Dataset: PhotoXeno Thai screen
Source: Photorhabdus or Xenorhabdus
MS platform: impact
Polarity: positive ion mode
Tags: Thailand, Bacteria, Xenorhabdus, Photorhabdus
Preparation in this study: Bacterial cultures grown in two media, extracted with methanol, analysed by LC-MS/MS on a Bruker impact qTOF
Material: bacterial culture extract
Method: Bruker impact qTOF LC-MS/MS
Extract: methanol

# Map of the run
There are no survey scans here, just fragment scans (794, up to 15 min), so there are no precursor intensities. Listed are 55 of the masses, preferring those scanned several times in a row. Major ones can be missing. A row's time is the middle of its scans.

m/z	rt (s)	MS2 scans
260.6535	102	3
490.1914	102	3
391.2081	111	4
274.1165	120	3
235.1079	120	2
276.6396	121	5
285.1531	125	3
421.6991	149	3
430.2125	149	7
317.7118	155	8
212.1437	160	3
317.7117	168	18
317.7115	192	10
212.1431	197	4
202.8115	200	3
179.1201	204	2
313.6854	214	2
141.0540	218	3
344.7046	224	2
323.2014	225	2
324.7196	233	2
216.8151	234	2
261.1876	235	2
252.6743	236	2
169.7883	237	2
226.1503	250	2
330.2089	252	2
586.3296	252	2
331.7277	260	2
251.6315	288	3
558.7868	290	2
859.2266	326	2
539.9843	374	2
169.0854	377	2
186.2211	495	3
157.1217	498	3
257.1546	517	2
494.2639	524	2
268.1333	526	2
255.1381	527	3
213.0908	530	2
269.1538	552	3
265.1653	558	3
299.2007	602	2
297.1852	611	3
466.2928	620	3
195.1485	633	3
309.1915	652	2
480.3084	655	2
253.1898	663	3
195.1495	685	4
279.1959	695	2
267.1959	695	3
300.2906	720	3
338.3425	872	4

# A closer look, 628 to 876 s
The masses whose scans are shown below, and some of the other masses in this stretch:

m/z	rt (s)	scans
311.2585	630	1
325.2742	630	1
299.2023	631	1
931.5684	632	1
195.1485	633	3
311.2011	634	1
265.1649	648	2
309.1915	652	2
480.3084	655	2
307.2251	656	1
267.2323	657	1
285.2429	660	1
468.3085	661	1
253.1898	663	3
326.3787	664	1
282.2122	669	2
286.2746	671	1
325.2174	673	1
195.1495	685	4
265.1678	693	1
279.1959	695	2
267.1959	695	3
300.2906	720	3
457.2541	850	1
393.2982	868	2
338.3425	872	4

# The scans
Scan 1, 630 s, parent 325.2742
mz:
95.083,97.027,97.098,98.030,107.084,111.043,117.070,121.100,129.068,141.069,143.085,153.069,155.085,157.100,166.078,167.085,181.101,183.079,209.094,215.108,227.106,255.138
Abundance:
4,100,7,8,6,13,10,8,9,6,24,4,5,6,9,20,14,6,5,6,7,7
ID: Candidate ion formulas, none certain: C20H37O3+, score 0.25.

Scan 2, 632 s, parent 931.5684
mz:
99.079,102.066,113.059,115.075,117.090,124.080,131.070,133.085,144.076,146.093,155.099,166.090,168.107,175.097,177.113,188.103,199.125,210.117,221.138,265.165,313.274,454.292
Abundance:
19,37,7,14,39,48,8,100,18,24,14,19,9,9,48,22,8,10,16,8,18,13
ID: Tentatively the lipid LPE 17:1 (C22H44NO7P, [2M+H]+). Another ion of the same compound would help confirm this.
Peak assignments:
  133.085 = C6H13O3+
  131.070 = C6H11O3+
  117.090 = C6H13O2+
  115.075 = C6H11O2+
  113.059 = C6H9O2+
  99.079 = C6H11O+

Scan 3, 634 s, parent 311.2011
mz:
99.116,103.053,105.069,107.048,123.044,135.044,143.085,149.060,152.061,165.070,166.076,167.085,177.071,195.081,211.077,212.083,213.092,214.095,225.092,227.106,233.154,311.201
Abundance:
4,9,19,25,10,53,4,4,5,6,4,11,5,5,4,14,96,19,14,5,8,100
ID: Candidate ion formulas, none certain: C21H27O2+, score 0.34; C18H31O2S+, score 0.25.

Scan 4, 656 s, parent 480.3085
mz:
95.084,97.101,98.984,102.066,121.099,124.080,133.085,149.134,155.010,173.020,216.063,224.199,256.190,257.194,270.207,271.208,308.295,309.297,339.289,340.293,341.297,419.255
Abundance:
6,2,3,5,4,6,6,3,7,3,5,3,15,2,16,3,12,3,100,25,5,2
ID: C23H46NO7P, [M+H]+: LPE 18:1 or an isomer (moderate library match). The chain is known only by its carbons and double bonds. Belongs to lysophosphatidylethanolamine.
Peak assignments:
  339.289 = C21H39O3+
  308.295 = C20H38NO+
  173.020 = C3H10O6P+
  121.099 = C9H13+
  98.984 = H4O4P+
  97.101 = C7H13+
  95.084 = C7H11+

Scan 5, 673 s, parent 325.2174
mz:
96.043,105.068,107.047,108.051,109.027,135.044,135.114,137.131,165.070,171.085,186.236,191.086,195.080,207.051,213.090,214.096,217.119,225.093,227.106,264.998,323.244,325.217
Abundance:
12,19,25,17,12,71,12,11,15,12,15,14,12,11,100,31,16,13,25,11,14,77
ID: Candidate ion formulas, none certain: C22H29O2+, score 0.16.

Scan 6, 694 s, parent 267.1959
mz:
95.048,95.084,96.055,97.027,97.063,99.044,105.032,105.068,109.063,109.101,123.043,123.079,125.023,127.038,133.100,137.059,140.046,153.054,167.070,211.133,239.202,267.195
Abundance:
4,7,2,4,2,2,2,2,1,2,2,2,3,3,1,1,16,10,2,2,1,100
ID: Likely formula C16H26O3 ([M+H]+, ion C16H27O3+). Likely class: Pyrans.
Peak assignments:
  267.195 = C16H27O3+ precursor
  211.133 = C12H19O3+ loss of C4H8
  167.070 = C9H11O3+
  153.054 = C8H9O3+
  137.059 = C8H9O2+
  133.100 = C10H13+
  127.038 = C6H7O3+
  125.023 = C6H5O3+
  123.079 = C8H11O+
  123.043 = C7H7O2+
  109.101 = C8H13+
  109.063 = C7H9O+
  105.068 = C8H9+
  105.032 = C7H5O+
  99.044 = C5H7O2+
  97.063 = C6H9O+
  97.027 = C5H5O2+
  95.084 = C7H11+
  95.048 = C6H7O+

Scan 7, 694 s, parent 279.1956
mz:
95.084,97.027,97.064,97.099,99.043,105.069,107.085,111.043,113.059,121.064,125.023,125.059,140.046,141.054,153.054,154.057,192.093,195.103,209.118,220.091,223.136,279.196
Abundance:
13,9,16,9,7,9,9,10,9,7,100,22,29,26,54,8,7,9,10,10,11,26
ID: [M+H]+ of C17H26O3; a weak lead is 4-methoxy-6-undec-10-enylpyran-2-one, C=CCCCCCCCCCc1cc(OC)cc(=O)o1 or something close to it.
Peak assignments:
  279.196 = C17H27O3+ precursor
  209.118 = C12H17O3+ loss of C5H10
  195.103 = C11H15O3+ loss of C6H12
  153.054 = C8H9O3+
  141.054 = C7H9O3+
  125.059 = C7H9O2+
  125.023 = C6H5O3+
  121.064 = C8H9O+
  113.059 = C6H9O2+
  111.043 = C6H7O2+
  107.085 = C8H11+
  105.069 = C8H9+
  99.043 = C5H7O2+
  97.099 = C7H13+
  97.064 = C6H9O+
  97.027 = C5H5O2+
  95.084 = C7H11+

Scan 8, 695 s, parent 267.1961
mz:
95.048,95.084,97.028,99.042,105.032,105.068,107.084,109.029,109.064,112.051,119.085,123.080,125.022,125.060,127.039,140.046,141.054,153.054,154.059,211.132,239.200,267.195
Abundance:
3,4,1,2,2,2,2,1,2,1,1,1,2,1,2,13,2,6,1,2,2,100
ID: Likely formula C16H26O3 ([M+H]+, ion C16H27O3+). Likely class: Pyrans.
Peak assignments:
  267.195 = C16H27O3+ precursor
  239.200 = C15H27O2+ loss of CO
  211.132 = C12H19O3+ loss of C4H8
  153.054 = C8H9O3+
  141.054 = C7H9O3+
  127.039 = C6H7O3+
  125.060 = C7H9O2+
  125.022 = C6H5O3+
  123.080 = C8H11O+
  119.085 = C9H11+
  109.064 = C7H9O+
  109.029 = C6H5O2+
  107.084 = C8H11+
  105.068 = C8H9+
  105.032 = C7H5O+
  99.042 = C5H7O2+
  97.028 = C5H5O2+
  95.084 = C7H11+
  95.048 = C6H7O+

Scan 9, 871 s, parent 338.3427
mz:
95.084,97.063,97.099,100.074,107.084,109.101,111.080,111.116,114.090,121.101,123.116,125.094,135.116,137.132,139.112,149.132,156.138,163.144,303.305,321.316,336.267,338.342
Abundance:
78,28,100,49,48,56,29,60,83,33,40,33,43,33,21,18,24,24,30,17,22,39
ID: [M+H]+ of FA 22:1 amide, C22H43NO.
Peak assignments:
  338.342 = C22H44NO+ precursor
  321.316 = C22H41O+ loss of NH3
  303.305 = C22H39+ loss of H2O + NH3
  156.138 = C9H18NO+
  149.132 = C11H17+
  139.112 = C9H15O+
  137.132 = C10H17+
  135.116 = C10H15+
  125.094 = C8H13O+
  123.116 = C9H15+
  121.101 = C9H13+
  114.090 = C6H12NO+
  111.116 = C8H15+
  111.080 = C7H11O+
  109.101 = C8H13+
  107.084 = C8H11+
  100.074 = C5H10NO+
  97.099 = C7H13+
  97.063 = C6H9O+
  95.084 = C7H11+

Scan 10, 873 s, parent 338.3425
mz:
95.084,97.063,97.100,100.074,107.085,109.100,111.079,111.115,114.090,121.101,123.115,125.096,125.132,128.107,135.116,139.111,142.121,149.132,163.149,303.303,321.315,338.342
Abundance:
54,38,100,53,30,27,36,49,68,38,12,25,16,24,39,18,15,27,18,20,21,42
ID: [M+H]+ of FA 22:1 amide, C22H43NO.
Peak assignments:
  338.342 = C22H44NO+ precursor
  321.315 = C22H41O+ loss of NH3
  303.303 = C22H39+ loss of H2O + NH3
  163.149 = C12H19+
  149.132 = C11H17+
  142.121 = C8H16NO+
  139.111 = C9H15O+
  135.116 = C10H15+
  128.107 = C7H14NO+
  125.132 = C9H17+
  125.096 = C8H13O+
  123.115 = C9H15+
  121.101 = C9H13+
  114.090 = C6H12NO+
  111.115 = C8H15+
  111.079 = C7H11O+
  109.100 = C8H13+
  107.085 = C8H11+
  100.074 = C5H10NO+
  97.100 = C7H13+
  97.063 = C6H9O+
  95.084 = C7H11+

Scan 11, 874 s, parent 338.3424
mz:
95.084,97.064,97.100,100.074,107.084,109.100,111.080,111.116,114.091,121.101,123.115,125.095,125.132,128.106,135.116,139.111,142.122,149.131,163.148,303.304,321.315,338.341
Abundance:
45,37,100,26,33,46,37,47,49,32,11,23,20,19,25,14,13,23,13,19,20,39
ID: C22H43NO, [M+H]+: FA 22:1 amide or an isomer (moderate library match). Class: fatty acid amide.
Peak assignments:
  338.341 = C22H44NO+ precursor
  321.315 = C22H41O+ loss of NH3
  303.304 = C22H39+ loss of H2O + NH3
  163.148 = C12H19+
  149.131 = C11H17+
  142.122 = C8H16NO+
  139.111 = C9H15O+
  135.116 = C10H15+
  128.106 = C7H14NO+
  125.095 = C8H13O+
  123.115 = C9H15+
  121.101 = C9H13+
  114.091 = C6H12NO+
  111.116 = C8H15+
  109.100 = C8H13+
  107.084 = C8H11+
  100.074 = C5H10NO+
  97.100 = C7H13+
  95.084 = C7H11+

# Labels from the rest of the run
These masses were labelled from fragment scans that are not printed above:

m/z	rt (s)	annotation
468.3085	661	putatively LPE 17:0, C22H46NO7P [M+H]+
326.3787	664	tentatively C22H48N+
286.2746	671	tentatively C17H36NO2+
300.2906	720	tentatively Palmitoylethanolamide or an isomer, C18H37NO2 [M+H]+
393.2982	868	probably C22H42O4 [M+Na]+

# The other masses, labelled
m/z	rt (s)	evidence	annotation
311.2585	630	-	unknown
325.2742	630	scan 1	unknown
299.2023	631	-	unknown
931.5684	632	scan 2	tentatively LPE 17:1, C22H44NO7P [2M+H]+
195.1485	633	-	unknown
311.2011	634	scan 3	unknown
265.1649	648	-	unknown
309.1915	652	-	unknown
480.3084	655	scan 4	tentatively LPE 18:1 or an isomer, C23H46NO7P [M+H]+
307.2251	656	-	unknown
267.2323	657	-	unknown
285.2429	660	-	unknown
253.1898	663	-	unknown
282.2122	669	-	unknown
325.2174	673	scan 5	unknown
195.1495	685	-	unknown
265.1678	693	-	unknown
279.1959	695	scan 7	tentatively 4-methoxy-6-undec-10-enylpyran-2-one or an isomer, C17H26O3 [M+H]+
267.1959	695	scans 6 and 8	probably C16H26O3 [M+H]+
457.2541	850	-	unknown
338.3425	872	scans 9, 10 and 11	FA 22:1 amide, C22H43NO [M+H]+, usually a lab contaminant